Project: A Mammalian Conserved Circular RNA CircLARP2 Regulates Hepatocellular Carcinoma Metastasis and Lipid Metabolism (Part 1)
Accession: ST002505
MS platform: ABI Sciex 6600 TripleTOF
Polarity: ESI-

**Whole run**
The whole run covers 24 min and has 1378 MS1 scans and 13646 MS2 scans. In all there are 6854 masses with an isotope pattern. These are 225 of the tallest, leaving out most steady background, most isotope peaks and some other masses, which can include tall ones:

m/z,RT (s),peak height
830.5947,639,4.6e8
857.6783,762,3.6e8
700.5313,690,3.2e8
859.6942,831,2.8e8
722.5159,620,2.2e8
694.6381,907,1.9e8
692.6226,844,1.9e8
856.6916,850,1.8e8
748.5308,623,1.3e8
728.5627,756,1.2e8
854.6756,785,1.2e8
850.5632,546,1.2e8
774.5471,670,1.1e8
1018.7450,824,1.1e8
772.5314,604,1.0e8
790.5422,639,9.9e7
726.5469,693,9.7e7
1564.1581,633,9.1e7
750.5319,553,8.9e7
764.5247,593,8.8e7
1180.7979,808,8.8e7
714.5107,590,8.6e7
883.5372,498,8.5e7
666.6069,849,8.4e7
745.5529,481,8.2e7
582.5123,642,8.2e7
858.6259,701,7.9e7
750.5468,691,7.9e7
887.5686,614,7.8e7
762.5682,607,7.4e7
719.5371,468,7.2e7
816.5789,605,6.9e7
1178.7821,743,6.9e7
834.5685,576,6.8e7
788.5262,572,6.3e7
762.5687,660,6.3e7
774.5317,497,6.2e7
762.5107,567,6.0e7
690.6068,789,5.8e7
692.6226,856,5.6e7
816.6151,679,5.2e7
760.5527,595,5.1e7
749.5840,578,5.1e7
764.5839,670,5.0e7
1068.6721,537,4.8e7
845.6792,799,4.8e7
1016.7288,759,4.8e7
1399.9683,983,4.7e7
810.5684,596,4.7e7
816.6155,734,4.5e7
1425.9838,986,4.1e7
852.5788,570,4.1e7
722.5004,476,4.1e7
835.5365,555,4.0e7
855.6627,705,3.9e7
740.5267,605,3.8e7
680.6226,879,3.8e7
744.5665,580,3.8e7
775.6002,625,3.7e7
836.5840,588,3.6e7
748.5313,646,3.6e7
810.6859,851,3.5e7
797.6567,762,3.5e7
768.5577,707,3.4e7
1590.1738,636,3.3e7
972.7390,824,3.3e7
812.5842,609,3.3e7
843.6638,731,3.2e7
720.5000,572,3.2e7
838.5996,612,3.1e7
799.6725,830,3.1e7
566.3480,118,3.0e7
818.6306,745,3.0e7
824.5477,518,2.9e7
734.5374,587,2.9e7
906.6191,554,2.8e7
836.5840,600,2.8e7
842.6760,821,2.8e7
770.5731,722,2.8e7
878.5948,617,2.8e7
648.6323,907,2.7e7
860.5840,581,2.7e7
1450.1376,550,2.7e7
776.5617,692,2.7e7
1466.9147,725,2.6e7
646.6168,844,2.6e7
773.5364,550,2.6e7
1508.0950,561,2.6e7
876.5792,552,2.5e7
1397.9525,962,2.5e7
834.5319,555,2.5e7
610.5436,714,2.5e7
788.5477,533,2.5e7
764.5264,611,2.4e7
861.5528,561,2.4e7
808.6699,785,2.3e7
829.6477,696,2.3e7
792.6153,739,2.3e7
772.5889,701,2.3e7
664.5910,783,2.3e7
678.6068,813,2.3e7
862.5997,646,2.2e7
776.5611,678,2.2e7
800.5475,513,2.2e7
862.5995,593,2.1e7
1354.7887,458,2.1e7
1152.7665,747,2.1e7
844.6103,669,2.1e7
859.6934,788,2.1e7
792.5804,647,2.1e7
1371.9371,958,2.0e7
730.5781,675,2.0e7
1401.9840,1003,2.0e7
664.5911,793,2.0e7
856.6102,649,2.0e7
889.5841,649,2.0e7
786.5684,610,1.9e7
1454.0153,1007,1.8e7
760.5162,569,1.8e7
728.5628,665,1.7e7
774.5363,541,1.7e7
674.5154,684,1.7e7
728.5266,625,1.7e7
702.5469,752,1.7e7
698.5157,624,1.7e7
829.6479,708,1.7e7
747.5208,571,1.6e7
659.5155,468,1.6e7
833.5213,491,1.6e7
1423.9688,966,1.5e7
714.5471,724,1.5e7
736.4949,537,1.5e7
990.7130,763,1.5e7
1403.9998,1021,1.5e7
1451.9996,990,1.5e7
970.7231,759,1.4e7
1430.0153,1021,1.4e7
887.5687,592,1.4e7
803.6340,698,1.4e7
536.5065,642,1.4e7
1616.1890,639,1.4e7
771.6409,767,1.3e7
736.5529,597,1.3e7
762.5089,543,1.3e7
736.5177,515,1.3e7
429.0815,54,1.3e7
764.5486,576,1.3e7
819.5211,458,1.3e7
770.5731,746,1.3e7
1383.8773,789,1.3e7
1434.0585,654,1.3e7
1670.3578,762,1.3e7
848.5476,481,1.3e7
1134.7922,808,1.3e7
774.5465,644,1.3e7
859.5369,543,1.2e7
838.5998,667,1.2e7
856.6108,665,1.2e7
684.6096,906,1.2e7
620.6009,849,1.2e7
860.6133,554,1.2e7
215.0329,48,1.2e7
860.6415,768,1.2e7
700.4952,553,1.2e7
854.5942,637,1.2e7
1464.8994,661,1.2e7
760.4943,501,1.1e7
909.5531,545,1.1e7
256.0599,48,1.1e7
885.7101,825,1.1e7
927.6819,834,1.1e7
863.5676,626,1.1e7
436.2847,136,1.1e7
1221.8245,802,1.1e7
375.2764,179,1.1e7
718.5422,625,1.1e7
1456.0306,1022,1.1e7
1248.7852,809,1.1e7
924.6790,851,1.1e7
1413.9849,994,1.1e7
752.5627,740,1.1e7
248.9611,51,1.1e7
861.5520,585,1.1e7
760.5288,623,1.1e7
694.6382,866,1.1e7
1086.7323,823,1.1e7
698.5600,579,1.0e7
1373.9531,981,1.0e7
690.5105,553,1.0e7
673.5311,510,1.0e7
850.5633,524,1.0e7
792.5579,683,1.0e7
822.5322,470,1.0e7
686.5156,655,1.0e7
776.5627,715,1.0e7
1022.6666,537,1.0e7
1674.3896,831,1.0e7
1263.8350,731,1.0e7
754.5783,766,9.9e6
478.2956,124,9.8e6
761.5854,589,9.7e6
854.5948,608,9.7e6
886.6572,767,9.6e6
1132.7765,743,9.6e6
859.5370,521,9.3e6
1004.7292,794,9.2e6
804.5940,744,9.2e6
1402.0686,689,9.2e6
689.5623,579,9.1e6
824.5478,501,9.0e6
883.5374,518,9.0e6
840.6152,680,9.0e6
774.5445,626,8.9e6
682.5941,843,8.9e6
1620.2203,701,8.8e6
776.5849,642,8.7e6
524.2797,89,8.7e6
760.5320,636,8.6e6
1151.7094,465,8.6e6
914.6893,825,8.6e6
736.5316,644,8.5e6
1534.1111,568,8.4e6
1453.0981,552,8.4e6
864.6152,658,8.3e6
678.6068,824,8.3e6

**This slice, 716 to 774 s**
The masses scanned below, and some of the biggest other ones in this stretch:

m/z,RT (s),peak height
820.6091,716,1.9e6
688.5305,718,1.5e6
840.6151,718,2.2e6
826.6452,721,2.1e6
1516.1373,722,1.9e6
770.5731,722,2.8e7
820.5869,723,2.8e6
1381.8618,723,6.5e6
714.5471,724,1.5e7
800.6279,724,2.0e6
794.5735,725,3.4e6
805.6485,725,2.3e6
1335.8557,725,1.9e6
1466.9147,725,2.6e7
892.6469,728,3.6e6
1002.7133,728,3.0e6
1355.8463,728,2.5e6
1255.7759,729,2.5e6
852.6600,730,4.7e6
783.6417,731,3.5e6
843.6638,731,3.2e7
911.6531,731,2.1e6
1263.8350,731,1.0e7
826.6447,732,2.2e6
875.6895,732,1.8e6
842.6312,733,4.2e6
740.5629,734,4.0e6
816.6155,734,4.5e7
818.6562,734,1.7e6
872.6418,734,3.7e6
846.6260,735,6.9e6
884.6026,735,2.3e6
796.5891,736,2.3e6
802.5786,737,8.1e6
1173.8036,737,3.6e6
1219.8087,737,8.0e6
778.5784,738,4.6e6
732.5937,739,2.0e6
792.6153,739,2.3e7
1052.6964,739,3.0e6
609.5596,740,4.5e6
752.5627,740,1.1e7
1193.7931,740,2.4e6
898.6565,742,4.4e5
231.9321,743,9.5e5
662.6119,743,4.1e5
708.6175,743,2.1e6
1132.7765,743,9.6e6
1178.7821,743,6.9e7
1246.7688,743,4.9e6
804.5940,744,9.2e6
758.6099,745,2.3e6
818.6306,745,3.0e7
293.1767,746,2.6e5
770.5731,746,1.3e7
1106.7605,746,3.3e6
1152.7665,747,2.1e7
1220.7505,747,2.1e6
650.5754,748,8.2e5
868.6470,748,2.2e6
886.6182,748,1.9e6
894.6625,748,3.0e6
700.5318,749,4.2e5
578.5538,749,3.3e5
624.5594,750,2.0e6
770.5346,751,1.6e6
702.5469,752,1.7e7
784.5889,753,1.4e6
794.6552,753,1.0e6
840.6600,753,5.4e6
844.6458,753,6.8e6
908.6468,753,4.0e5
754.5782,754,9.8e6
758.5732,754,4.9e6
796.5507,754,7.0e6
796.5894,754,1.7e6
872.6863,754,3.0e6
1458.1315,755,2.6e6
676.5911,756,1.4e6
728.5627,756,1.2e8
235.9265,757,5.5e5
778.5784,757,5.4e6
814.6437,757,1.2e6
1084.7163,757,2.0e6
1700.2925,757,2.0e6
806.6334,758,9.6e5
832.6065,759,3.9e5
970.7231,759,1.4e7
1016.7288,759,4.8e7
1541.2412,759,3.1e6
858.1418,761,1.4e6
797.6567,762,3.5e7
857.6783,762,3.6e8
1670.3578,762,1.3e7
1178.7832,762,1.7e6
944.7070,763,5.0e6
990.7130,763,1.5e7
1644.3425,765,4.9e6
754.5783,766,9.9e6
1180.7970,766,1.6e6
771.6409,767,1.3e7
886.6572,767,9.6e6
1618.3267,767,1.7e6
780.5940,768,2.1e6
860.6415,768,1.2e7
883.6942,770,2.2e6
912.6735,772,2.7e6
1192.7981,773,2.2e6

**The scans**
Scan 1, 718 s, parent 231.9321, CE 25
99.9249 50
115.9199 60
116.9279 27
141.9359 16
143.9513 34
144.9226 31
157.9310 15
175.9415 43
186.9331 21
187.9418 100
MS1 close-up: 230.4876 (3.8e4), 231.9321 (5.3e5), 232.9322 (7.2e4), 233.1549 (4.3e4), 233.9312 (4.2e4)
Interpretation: Reads as inorganic or metal-containing ion.

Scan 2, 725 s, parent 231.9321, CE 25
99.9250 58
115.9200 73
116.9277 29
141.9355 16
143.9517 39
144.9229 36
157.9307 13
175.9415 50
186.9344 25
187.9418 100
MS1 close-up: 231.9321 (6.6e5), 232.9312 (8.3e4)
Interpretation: Reads as inorganic or metal-containing ion.

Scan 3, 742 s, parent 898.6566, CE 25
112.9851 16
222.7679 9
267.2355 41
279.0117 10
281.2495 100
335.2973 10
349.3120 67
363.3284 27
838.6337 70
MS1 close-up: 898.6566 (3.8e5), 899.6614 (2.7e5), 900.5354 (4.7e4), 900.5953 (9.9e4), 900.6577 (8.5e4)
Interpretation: The fragments point to phosphatidylcholine: PC 18:1_23:2, C49H92NO8P, [M+HCOO]-. Chain lengths come from the fragments; sn-positions and double-bond positions are open.
Peaks: 281.2495 C18H33O2- | 335.2973 C22H39O2- | 349.3120 C23H41O2- | 363.3284 C24H43O2- | 838.6337 C48H89NO8P- (C2H4O2 lost)

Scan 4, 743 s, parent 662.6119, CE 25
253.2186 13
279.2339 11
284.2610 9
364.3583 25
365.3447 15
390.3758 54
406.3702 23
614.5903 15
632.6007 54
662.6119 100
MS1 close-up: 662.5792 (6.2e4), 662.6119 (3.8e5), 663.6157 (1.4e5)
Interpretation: Ion formula C42H80NO4-; adduct and structure open. Likely class: Sphingolipids.
Peaks: 253.2186 C16H29O2- | 279.2339 C18H31O2- | 284.2610 C17H34NO2- | 365.3447 C24H45O2- | 390.3758 C26H48NO- | 406.3702 C26H48NO2- | 614.5903 C41H76NO2- (CH4O2 lost) | 632.6007 C41H78NO3- (CH2O lost) | 662.6119 C42H80NO4- precursor

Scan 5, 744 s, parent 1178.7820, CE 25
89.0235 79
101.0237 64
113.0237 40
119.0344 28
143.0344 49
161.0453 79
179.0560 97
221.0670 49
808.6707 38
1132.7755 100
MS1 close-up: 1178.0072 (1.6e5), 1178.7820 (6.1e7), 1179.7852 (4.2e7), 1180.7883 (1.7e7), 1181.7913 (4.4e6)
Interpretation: Ion formula C61H112NO20-; adduct and structure open.
Peaks: 119.0344 C4H7O4- | 161.0453 C6H9O5- | 179.0560 C6H11O6- | 221.0670 C8H13O7- | 808.6707 C48H90NO8- | 1132.7755 C60H110NO18- (CH2O2 lost)

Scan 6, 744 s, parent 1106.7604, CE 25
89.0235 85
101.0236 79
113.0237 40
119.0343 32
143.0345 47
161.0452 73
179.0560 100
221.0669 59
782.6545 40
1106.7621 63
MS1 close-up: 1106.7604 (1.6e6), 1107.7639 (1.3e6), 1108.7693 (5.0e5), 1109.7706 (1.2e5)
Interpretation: [M-H]- of C58H109NO18; a weak lead is CCCCCCCCCCCCCC=CC(O)C(COC1OC(COC2OC(CO)C(OC3OC(CO)C(O)C(O)C3O)C(O)C2O)C(O)C(O)C1O)NC(=O)CCCCCCCCCCCCCCCCCCCCC or something close to it.
Peaks: 143.0345 C6H7O4- | 161.0452 C6H9O5- | 179.0560 C6H11O6- | 221.0669 C8H13O7- | 782.6545 C46H88NO8- | 1106.7621 C58H108NO18- precursor

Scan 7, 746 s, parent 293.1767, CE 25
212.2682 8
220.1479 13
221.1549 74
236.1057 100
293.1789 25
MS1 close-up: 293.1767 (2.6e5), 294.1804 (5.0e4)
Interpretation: Likely formula C17H26O4 ([M-H]-, ion C17H25O4-).
Chance of each structure for C17H26O4 [M-H]-: 18% CC(C)(C)C1=CC(O)(CCC(=O)O)C=C(C(C)(C)C)C1=O | 4% CCOC(=O)C1=CC(O)(C(C)(C)C)C(=O)C(C(C)(C)C)=C1 | 4% (3,5-ditert-butyl-4-hydroxyphenyl) 3-hydroxypropanoate, CC(C)(C)c1cc(OC(=O)CCO)cc(C(C)(C)C)c1O | 74% not listed
Peaks: 220.1479 C14H20O2-• | 221.1549 C14H21O2- (C3H4O2 lost) | 236.1057 C13H16O4-• | 293.1789 C17H25O4- precursor

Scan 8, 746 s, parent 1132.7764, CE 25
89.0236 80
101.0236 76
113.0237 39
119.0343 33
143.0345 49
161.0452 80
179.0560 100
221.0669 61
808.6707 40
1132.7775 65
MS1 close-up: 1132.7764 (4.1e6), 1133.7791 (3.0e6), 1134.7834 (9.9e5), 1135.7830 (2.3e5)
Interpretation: Comes out with scan 5, and together they fit one molecule, C60H111NO18, as [M+HCOO]- there and [M-H]- here. [M-H]- of C60H111NO18; a weak lead is iGb3Cer d18:1/24:1, CCCCCCCCC=CCCCCCCCCCCCCCC(=O)NC(COC1OC(CO)C(OC2OC(CO)C(O)C(OC3OC(CO)C(O)C(O)C3O)C2O)C(O)C1O)C(O)C=CCCCCCCCCCCCCC or something close to it. Another ion of the same compound would help confirm this.
Peaks: 143.0345 C6H7O4- | 161.0452 C6H9O5- | 179.0560 C6H11O6- | 221.0669 C8H13O7- | 808.6707 C48H90NO8- | 1132.7775 C60H110NO18- precursor

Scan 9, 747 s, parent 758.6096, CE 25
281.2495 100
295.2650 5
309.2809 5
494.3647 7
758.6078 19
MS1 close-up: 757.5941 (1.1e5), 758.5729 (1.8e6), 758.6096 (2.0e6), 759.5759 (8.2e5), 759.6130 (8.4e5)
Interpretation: Ion formula C43H85NO7P-; adduct and structure open.
Peaks: 281.2495 C18H33O2- | 295.2650 C19H35O2- | 309.2809 C20H37O2- | 758.6078 C43H85NO7P- precursor

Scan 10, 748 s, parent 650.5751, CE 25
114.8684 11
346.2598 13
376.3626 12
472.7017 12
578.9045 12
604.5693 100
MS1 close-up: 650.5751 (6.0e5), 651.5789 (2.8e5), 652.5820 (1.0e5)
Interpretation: Ion formula C40H76NO5-; adduct and structure open.
Peaks: 604.5693 C39H74NO3- (CH2O2 lost)

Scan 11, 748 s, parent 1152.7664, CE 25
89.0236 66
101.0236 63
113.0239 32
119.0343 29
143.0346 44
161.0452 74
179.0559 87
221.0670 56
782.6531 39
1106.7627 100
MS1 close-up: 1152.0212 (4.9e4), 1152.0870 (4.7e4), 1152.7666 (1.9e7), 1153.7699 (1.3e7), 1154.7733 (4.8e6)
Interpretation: Appears at about the same time as scan 6, and together they fit one molecule, C58H109NO18, as [M-H]- there and [M+HCOO]- here. That would make the ion C59H110NO20-.
Peaks: 113.0239 C5H5O3- | 143.0346 C6H7O4- | 161.0452 C6H9O5- | 179.0559 C6H11O6- | 221.0670 C8H13O7- | 782.6531 C46H88NO8- | 1106.7627 C58H108NO18- (CH2O2 lost)

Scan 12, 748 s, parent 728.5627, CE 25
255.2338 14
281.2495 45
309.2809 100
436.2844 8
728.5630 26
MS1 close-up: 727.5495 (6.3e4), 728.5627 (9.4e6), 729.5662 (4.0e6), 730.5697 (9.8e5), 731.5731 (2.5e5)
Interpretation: Ion formula C41H79NO7P-; adduct and structure open.
Peaks: 255.2338 C16H31O2- | 281.2495 C18H33O2- | 309.2809 C20H37O2- | 436.2844 C21H43NO6P- | 728.5630 C41H79NO7P- precursor

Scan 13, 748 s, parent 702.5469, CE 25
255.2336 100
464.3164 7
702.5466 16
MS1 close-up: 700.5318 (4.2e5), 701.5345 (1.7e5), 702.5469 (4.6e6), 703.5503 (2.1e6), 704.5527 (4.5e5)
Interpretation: Ion formula C39H77NO7P-; adduct and structure open. Likely class: Glycerophospholipids.
Peaks: 255.2336 C16H31O2- | 464.3164 C23H47NO6P- | 702.5466 C39H77NO7P- precursor

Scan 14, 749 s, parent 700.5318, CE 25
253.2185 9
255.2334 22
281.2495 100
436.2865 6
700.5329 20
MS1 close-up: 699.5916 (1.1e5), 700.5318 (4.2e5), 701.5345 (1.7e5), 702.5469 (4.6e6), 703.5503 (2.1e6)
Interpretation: Likely formula C39H76NO7P ([M-H]-, ion C39H75NO7P-).
Peaks: 253.2185 C16H29O2- | 255.2334 C16H31O2- | 281.2495 C18H33O2- | 700.5329 C39H75NO7P- precursor

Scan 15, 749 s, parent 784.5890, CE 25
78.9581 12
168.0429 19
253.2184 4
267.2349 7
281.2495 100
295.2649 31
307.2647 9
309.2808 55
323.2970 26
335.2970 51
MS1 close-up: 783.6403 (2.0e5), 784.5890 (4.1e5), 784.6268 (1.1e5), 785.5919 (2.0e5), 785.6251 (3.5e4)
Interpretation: phosphatidylethanolamine; PE 39:2; C44H84NO8P; [M-H]-. Only the total of carbons and double bonds is known.
Peaks: 168.0429 C4H11NO4P- | 253.2184 C16H29O2- | 281.2495 C18H33O2- | 295.2649 C19H35O2- | 307.2647 C20H35O2- | 309.2808 C20H37O2- | 323.2970 C21H39O2- | 335.2970 C22H39O2-

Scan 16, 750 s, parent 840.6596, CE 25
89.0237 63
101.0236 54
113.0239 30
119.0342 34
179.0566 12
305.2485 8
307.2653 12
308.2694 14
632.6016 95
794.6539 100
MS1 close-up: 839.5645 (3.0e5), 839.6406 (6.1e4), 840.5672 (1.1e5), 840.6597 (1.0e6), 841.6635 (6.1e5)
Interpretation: Ion formula C48H90NO10-; adduct and structure open.
Peaks: 113.0239 C5H5O3- | 179.0566 C6H11O6- | 307.2653 C20H35O2- | 632.6016 C41H78NO3- | 794.6539 C47H88NO8- (CH2O2 lost)

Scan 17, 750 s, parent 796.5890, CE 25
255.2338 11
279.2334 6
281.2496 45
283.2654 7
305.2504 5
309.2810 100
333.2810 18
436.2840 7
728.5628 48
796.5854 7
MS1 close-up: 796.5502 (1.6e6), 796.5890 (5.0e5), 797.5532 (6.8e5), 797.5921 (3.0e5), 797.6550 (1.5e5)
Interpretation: Ion formula C45H83NO8P-; adduct and structure open.
Peaks: 255.2338 C16H31O2- | 279.2334 C18H31O2- | 281.2496 C18H33O2- | 283.2654 C18H35O2- | 305.2504 C20H33O2- | 309.2810 C20H37O2- | 333.2810 C22H37O2- | 436.2840 C21H43NO6P- | 728.5628 C41H79NO7P- (C4H4O lost) | 796.5854 C45H83NO8P- precursor

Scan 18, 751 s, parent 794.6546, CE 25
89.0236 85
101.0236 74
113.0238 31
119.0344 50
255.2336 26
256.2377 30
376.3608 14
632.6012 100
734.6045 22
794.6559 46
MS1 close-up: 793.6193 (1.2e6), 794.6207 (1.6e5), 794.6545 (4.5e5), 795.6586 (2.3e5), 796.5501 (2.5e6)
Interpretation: Appears at about the same time as scan 16, and together they fit one molecule, C47H89NO8, as [M+HCOO]- there and [M-H]- here. [M-H]- of HexCer 41:2;O2, C47H89NO8.

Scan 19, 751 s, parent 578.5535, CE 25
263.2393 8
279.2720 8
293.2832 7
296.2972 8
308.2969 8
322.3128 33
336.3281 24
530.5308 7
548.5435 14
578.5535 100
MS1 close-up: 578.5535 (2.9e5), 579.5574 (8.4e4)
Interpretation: Ion formula C37H72NO3-; adduct and structure open. Likely class: Sphingolipids.
Peaks: 263.2393 C18H31O- | 296.2972 C19H38NO- | 308.2969 C20H38NO- | 322.3128 C21H40NO- | 336.3281 C22H42NO- | 530.5308 C36H68NO- (CH4O2 lost) | 548.5435 C36H70NO2- (CH2O lost) | 578.5535 C37H72NO3- precursor

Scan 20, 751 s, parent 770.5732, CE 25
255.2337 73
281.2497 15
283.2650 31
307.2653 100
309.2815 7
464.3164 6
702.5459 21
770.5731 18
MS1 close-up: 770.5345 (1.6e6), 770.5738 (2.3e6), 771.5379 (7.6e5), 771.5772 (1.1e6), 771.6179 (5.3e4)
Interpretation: Level 3: PE 18:0_20:2 | C43H82NO8P | [M-H]-.
Peaks: 255.2337 C16H31O2- | 281.2497 C18H33O2- | 283.2650 C18H35O2- | 307.2653 C20H35O2- | 309.2815 C20H37O2- | 464.3164 C23H47NO6P- | 702.5459 C39H77NO7P- (C4H4O lost) | 770.5731 C43H81NO8P- precursor

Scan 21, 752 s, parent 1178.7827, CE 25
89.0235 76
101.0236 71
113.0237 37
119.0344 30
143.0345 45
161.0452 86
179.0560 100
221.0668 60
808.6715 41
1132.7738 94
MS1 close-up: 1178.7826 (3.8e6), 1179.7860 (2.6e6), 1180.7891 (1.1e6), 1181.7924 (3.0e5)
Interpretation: Comes out with scan 8, and together they fit one molecule, C60H111NO18, as [M-H]- there and [M+HCOO]- here. So this ion is probably C61H112NO20-.
Peaks: 119.0344 C4H7O4- | 143.0345 C6H7O4- | 161.0452 C6H9O5- | 179.0560 C6H11O6- | 221.0668 C8H13O7- | 808.6715 C48H90NO8- | 1132.7738 C60H110NO18- (CH2O2 lost)

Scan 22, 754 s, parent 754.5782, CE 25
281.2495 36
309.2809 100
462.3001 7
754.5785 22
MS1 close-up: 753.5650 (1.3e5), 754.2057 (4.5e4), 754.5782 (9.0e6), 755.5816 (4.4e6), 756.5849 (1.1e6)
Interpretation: Ion formula C43H81NO7P-; adduct and structure open. Likely class: Glycerophospholipids.
Peaks: 281.2495 C18H33O2- | 309.2809 C20H37O2- | 462.3001 C23H45NO6P- | 754.5785 C43H81NO7P- precursor

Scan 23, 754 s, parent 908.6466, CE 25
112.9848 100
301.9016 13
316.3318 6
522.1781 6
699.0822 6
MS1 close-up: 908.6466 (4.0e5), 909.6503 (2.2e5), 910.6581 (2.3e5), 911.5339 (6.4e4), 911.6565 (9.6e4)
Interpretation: Appears at about the same time as scan 18, and together they fit one molecule, C47H89NO8, as [M-H]- there and [M+CF3COO]- here. Without that clue: Best ion formula, uncertain: C49H91NNaO12-. Another ion of the same compound would help confirm this.

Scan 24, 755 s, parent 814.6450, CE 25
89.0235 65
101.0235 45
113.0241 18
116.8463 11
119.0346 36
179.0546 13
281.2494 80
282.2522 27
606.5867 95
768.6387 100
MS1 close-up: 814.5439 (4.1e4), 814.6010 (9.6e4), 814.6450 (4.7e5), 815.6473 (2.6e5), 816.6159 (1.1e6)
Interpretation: Ion formula C46H88NO10-; adduct and structure open.
Peaks: 113.0241 C5H5O3- | 119.0346 C4H7O4- | 281.2494 C18H33O2- | 606.5867 C39H76NO3- | 768.6387 C45H86NO8- (CH2O2 lost)

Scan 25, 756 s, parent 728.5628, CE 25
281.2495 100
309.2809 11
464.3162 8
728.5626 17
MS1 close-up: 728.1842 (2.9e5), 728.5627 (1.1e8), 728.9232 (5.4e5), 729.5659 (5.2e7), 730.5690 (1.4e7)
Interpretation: Likely formula C41H80NO7P ([M-H]-, ion C41H79NO7P-).
Peaks: 281.2495 C18H33O2- | 309.2809 C20H37O2- | 464.3162 C23H47NO6P- | 728.5626 C41H79NO7P- precursor

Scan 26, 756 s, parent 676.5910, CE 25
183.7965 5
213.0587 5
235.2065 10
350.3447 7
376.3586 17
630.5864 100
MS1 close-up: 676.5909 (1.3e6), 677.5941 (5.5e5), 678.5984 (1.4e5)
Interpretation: Ion formula C42H78NO5-; adduct and structure open.
Peaks: 235.2065 C16H27O- | 350.3447 C23H44NO- | 376.3586 C25H46NO- | 630.5864 C41H76NO3- (CH2O2 lost)

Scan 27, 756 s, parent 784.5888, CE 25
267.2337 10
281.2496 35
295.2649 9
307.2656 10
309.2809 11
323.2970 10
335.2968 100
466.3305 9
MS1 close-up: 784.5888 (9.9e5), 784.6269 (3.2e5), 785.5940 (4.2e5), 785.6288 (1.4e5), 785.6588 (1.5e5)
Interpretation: phosphatidylethanolamine; PE 39:2; C44H84NO8P; [M-H]-.
Peaks: 267.2337 C17H31O2- | 281.2496 C18H33O2- | 295.2649 C19H35O2- | 307.2656 C20H35O2- | 309.2809 C20H37O2- | 323.2970 C21H39O2- | 335.2968 C22H39O2- | 466.3305 C23H49NO6P-

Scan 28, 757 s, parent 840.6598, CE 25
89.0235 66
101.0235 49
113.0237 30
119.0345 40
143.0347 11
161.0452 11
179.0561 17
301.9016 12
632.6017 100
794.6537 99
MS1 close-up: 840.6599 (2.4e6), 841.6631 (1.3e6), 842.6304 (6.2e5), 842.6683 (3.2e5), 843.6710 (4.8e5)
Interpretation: Elutes with scan 18, and together they fit one molecule, C47H89NO8, as [M-H]- there and [M+HCOO]- here. So this ion is probably C48H90NO10-.
Peaks: 119.0345 C4H7O4- | 143.0347 C6H7O4- | 161.0452 C6H9O5- | 179.0561 C6H11O6- | 632.6017 C41H78NO3- | 794.6537 C47H88NO8- (CH2O2 lost)

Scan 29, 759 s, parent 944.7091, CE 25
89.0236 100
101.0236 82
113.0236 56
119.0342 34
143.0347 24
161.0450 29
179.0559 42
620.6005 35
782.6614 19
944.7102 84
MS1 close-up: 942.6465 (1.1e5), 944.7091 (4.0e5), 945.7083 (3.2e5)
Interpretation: Ion formula C52H98NO13-; adduct and structure open.

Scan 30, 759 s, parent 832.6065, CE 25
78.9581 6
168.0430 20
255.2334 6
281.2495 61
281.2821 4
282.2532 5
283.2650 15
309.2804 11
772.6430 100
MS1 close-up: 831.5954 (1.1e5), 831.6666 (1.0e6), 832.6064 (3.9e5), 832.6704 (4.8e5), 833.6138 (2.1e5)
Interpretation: Ion formula C45H87NO10P-; adduct and structure open. The spectrum may be mixed.
Peaks: 168.0430 C4H11NO4P- | 255.2334 C16H31O2- | 281.2495 C18H33O2- | 283.2650 C18H35O2- | 309.2804 C20H37O2-

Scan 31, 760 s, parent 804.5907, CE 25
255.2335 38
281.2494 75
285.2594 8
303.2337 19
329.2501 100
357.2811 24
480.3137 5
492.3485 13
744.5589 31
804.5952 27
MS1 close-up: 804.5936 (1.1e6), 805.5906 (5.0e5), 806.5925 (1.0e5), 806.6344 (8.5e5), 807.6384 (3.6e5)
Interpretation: Likely formula C47H84NO7P ([M-H]-, ion C47H83NO7P-).
Peaks: 255.2335 C16H31O2- | 281.2494 C18H33O2- | 285.2594 C21H33- | 303.2337 C20H31O2- | 329.2501 C22H33O2- | 357.2811 C24H37O2- | 492.3485 C25H51NO6P- | 804.5952 C47H83NO7P- precursor

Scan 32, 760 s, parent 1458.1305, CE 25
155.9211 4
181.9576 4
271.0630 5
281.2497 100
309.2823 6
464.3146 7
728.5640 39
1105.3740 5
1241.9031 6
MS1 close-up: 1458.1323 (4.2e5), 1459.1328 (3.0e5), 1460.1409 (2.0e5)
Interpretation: Appears at about the same time as scan 25, and the two masses fit one molecule, C41H80NO7P, as [M-H]- there and [2M-H]- here. Likely the lipid PE O-36:2 (C41H80NO7P, [2M-H]-). Another ion of the same compound would help confirm this.
Peaks: 281.2497 C18H33O2-

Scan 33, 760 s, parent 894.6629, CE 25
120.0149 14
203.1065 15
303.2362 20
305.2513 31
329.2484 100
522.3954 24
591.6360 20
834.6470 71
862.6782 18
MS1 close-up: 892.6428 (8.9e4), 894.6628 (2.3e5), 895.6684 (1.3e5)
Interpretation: Best ion formula, uncertain: C51H93NO9P-.

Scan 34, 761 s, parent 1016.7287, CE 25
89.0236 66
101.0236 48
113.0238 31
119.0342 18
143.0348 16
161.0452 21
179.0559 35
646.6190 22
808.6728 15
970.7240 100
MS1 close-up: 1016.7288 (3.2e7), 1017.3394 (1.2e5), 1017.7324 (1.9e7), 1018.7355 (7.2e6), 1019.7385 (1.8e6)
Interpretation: Ion formula C55H102NO15-; adduct and structure open.
Peaks: 113.0238 C5H5O3- | 143.0348 C6H7O4- | 161.0452 C6H9O5- | 179.0559 C6H11O6- | 970.7240 C54H100NO13- (CH2O2 lost)

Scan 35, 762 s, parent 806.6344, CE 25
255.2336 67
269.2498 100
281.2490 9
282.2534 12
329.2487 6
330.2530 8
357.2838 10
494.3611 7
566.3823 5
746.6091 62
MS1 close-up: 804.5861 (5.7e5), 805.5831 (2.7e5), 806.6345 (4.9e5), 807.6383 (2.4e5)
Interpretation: A weak lead: PC O-35:0, C43H88NO7P, [M+HCOO]-.
Peaks: 255.2336 C16H31O2- | 269.2498 C17H33O2- | 281.2490 C18H33O2- | 329.2487 C22H33O2- | 746.6091 C42H85NO7P- (C2H4O2 lost)

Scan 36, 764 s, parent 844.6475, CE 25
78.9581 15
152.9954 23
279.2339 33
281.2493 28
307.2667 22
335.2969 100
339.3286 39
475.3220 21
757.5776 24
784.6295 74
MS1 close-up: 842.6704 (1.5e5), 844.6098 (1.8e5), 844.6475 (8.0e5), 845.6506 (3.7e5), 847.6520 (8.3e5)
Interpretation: A weak lead: PC O-38:2, C46H90NO7P, [M+HCOO]-.
Peaks: 152.9954 C3H6O5P- | 279.2339 C18H31O2- | 281.2493 C18H33O2- | 335.2969 C22H39O2- | 339.3286 C22H43O2- | 475.3220 C25H48O6P- | 757.5776 C43H82O8P- (C4H9NO lost)

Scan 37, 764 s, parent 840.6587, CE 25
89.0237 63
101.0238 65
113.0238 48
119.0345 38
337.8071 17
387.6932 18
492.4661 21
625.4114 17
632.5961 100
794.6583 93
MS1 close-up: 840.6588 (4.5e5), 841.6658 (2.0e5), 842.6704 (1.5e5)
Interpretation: This mass peaks at the same time as that of scan 18, and the two masses fit one molecule, C47H89NO8, as [M-H]- there and [M+HCOO]- here. That would make the ion C48H90NO10-.

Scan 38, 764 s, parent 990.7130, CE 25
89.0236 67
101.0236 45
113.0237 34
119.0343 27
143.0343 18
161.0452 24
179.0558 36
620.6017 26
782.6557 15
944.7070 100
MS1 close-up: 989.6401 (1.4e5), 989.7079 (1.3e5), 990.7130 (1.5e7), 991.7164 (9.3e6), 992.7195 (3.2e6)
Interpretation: Ion formula C53H100NO15-; adduct and structure open.

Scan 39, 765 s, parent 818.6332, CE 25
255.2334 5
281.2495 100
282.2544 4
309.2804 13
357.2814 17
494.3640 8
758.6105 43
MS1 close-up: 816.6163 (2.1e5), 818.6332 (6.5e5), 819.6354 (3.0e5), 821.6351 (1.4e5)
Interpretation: A weak lead: PC O-36:1, C44H88NO7P, [M+HCOO]-.
Peaks: 255.2334 C16H31O2- | 281.2495 C18H33O2- | 309.2804 C20H37O2- | 357.2814 C24H37O2- | 494.3640 C25H53NO6P- | 758.6105 C43H85NO7P- (C2H4O2 lost)

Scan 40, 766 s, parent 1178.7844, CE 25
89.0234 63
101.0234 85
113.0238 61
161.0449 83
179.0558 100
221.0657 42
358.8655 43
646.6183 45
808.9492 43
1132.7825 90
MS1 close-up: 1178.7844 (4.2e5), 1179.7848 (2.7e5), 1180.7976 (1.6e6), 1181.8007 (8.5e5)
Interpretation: Best ion formula, uncertain: C61H112NO20-. Another ion of the same compound would help confirm this.

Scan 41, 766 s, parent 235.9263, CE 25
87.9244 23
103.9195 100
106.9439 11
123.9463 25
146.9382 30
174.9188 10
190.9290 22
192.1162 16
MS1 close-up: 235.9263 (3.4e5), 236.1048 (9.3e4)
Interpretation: Reads as inorganic or metal-containing ion.

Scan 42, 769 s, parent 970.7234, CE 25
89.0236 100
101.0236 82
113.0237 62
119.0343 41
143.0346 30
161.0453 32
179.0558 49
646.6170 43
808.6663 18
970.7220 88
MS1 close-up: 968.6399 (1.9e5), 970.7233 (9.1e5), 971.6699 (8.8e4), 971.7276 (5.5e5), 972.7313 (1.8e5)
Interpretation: Elutes with scan 34, and together they fit one molecule, C54H101NO13, as [M+HCOO]- there and [M-H]- here. That would make the ion C54H100NO13-.

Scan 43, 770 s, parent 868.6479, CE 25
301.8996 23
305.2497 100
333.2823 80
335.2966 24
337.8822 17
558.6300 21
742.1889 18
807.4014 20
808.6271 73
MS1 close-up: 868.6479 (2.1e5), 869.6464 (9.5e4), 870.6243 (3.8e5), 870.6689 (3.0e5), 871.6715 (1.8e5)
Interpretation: Ion formula C49H91NO9P-; adduct and structure open. Likely class: Glycerophospholipids. A better scan would help confirm this.
Peaks: 305.2497 C20H33O2- | 335.2966 C22H39O2- | 808.6271 C47H87NO7P- (C2H4O2 lost)

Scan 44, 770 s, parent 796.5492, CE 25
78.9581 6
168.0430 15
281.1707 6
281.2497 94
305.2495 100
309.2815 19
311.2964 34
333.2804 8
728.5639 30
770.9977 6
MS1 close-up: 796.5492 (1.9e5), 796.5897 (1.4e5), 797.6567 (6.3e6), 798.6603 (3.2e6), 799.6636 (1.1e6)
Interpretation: Elutes with scan 32, and the two masses fit one molecule, C41H80NO7P, as [2M-H]- there and [M-H+HCOONa]- here. That would make the ion C42H80NNaO9P-.
Peaks: 281.2497 C18H33O2- | 305.2495 C20H33O2- | 309.2815 C20H37O2- | 311.2964 C20H39O2- | 333.2804 C22H37O2- | 728.5639 C41H79NO7P- (CHNaO2 lost)

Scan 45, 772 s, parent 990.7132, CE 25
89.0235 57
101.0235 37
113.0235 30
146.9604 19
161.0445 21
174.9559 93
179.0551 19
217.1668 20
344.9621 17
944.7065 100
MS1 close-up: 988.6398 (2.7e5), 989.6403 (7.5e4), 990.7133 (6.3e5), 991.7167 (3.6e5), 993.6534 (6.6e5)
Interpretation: Ion formula C53H100NO15-; adduct and structure open.

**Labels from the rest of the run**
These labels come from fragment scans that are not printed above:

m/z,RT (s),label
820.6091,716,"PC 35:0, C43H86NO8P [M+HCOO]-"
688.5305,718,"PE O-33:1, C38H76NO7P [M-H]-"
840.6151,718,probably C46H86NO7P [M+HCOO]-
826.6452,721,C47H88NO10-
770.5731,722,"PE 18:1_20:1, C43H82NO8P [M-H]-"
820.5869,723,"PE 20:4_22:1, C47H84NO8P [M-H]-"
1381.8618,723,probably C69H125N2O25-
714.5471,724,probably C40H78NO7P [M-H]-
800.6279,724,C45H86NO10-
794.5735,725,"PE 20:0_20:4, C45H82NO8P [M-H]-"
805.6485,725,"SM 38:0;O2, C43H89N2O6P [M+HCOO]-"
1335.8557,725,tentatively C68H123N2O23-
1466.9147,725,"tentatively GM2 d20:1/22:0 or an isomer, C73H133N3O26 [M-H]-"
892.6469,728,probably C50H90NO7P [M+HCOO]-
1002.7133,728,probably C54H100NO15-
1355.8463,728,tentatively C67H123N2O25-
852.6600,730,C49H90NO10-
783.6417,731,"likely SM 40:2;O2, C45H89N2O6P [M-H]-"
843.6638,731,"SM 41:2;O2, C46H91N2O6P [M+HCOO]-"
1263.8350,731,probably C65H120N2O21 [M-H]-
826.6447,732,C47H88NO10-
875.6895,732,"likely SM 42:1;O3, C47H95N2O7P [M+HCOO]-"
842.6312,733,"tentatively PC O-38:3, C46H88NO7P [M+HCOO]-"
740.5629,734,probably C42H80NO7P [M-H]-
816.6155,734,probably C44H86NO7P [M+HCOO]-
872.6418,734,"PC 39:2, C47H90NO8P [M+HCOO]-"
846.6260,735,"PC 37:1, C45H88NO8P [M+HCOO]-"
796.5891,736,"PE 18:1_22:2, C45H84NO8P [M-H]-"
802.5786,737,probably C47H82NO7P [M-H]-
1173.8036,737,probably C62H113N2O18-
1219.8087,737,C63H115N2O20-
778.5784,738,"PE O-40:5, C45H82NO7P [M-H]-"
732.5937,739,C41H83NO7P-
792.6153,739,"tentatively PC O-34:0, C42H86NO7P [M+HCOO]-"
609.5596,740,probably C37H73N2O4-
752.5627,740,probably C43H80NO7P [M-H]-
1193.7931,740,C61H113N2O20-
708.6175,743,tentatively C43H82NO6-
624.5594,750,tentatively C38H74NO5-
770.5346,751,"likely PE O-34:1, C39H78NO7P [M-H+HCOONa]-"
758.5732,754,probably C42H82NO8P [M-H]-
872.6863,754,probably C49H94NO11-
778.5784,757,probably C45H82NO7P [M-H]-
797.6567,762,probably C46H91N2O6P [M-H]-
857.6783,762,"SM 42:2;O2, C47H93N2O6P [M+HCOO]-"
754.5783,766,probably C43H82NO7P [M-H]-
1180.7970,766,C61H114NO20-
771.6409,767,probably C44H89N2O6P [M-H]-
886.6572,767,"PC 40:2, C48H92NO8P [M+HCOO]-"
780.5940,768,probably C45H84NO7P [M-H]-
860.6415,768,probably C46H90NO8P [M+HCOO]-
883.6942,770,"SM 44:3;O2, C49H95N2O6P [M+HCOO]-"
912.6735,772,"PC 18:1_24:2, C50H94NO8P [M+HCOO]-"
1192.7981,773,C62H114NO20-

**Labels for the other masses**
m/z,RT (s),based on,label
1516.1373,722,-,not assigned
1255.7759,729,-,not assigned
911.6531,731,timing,probably [M+HCOO+HCOONa]- of the molecule that gives 843.6638 (SM 41:2;O2)
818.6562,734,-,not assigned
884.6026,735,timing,probably [M+HCOO+HCOONa]- of the molecule that gives 816.6155 (C44H86NO7P)
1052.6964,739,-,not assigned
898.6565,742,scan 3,"PC 18:1_23:2, C49H92NO8P [M+HCOO]-"
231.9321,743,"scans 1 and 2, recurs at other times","probably an inorganic or metal-containing ion (perhaps background, or a peak's tail)"
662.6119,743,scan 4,C42H80NO4-
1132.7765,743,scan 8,"tentatively iGb3Cer d18:1/24:1 or an isomer, C60H111NO18 [M-H]-"
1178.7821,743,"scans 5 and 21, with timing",probably [M+HCOO]- of the molecule that gives 1132.7765 (tentatively iGb3Cer d18:1/24:1 or an isomer)
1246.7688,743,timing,probably [M+CF3COO]- of the molecule that gives 1132.7765 (tentatively iGb3Cer d18:1/24:1 or an isomer)
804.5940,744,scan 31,probably C47H84NO7P [M-H]-
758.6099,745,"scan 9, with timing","C43H85NO7P-, probably an in-source fragment of the molecule that gives 818.6306 (tentatively PC O-36:1)"
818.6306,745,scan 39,"tentatively PC O-36:1, C44H88NO7P [M+HCOO]-"
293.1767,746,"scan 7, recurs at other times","probably C17H26O4 [M-H]- (perhaps background, or a peak's tail)"
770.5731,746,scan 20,"PE 18:0_20:2, C43H82NO8P [M-H]-"
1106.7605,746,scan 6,"tentatively CCCCCCCCCCCCCC=CC(O)C(COC1OC(COC2OC(CO)C(OC3OC(CO)C(O)C(O)C3O)C(O)C2O)C(O)C(O)C1O)NC(=O)CCCCCCCCCCCCCCCCCCCCC or an isomer, C58H109NO18 [M-H]-"
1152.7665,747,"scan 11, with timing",probably [M+HCOO]- of the molecule that gives 1106.7605 (C58H109NO18)
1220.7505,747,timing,probably [M+CF3COO]- of the molecule that gives 1106.7605 (C58H109NO18)
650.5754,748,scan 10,C40H76NO5-
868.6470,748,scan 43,probably C49H91NO9P-
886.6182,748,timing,probably [M+HCOO+HCOONa]- of the molecule that gives 818.6306 (tentatively PC O-36:1)
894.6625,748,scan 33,tentatively C51H93NO9P-
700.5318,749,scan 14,probably C39H76NO7P [M-H]-
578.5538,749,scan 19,C37H72NO3-
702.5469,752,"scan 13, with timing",probably [M-H]- of the molecule that gives 770.5346 (likely PE O-34:1)
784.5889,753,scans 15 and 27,"PE 39:2, C44H84NO8P [M-H]-"
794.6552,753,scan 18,"likely HexCer 41:2;O2, C47H89NO8 [M-H]-"
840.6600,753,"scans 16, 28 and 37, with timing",probably [M+HCOO]- of the molecule that gives 794.6552 (likely HexCer 41:2;O2)
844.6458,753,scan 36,"tentatively PC O-38:2, C46H90NO7P [M+HCOO]-"
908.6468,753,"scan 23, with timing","tentatively C49H91NNaO12-, though it may just be [M+CF3COO]- of the molecule that gives 794.6552 (likely HexCer 41:2;O2)"
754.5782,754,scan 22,C43H81NO7P-
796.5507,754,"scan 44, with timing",probably [M-H+HCOONa]- of the molecule that gives 1458.1315 (likely PE O-36:2)
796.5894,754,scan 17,C45H83NO8P-
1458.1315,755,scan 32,"likely PE O-36:2, C41H80NO7P [2M-H]-"
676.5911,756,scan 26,C42H78NO5-
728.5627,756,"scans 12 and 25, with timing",probably [M-H]- of the molecule that gives 1458.1315 (likely PE O-36:2)
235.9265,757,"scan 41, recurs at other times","probably an inorganic or metal-containing ion (perhaps background, or a peak's tail)"
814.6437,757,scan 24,C46H88NO10-
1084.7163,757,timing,probably [M+HCOO+HCOONa]- of the molecule that gives 1016.7288 (C54H101NO13)
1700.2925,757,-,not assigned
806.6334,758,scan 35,"tentatively PC O-35:0, C43H88NO7P [M+HCOO]-"
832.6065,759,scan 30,C45H87NO10P- (the spectrum may be mixed)
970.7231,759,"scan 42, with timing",probably [M-H]- of the molecule that gives 1016.7288 (C54H101NO13)
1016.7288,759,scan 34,"C55H102NO15-, which with 970.7231 and 1084.7163 fits [M+HCOO]- of C54H101NO13"
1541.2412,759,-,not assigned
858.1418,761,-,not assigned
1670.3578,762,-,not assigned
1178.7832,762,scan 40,tentatively C61H112NO20-
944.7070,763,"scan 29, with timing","C52H98NO13-, probably an in-source fragment of the molecule that gives 990.7130 (C53H100NO15-)"
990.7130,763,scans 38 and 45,probably C53H100NO15-
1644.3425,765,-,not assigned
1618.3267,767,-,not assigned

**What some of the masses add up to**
- At 731 s, 2 masses probably come from one molecule, SM 41:2;O2 (C46H91N2O6P): 843.6638 [M+HCOO]- and 911.6531 [M+HCOO+HCOONa]-.
- At 734 s, 2 masses probably come from one molecule, C44H86NO7P: 816.6155 [M+HCOO]- and 884.6026 [M+HCOO+HCOONa]-.
- At 743 s, 3 masses probably come from one molecule, tentatively iGb3Cer d18:1/24:1 or an isomer (C60H111NO18): 1132.7765 [M-H]-, 1178.7821 [M+HCOO]- and 1246.7688 [M+CF3COO]-.
- At 745 s, 3 masses probably come from one molecule, tentatively PC O-36:1 (C44H88NO7P): 818.6306 [M+HCOO]-, 886.6182 [M+HCOO+HCOONa]- and 758.6099 fragment.
- At 746 s, 3 masses probably come from one molecule, tentatively CCCCCCCCCCCCCC=CC(O)C(COC1OC(COC2OC(CO)C(OC3OC(CO)C(O)C(O)C3O)C(O)C2O)C(O)C(O)C1O)NC(=O)CCCCCCCCCCCCCCCCCCCCC or an isomer (C58H109NO18): 1106.7605 [M-H]-, 1152.7665 [M+HCOO]- and 1220.7505 [M+CF3COO]-.
- At 751 s, 2 masses probably come from one molecule, likely PE O-34:1 (C39H78NO7P): 770.5346 [M-H+HCOONa]- and 702.5469 [M-H]-.
- At 753 s, 2 masses probably come from one molecule, likely HexCer 41:2;O2 (C47H89NO8): 794.6552 [M-H]- and 840.6600 [M+HCOO]-.
- At 755 s, 3 masses probably come from one molecule, likely PE O-36:2 (C41H80NO7P): 1458.1315 [2M-H]-, 728.5627 [M-H]- and 796.5507 [M-H+HCOONa]-.
- At 759 s, 3 masses probably come from one molecule, C54H101NO13: 1016.7288 [M+HCOO]-, 970.7231 [M-H]- and 1084.7163 [M+HCOO+HCOONa]-.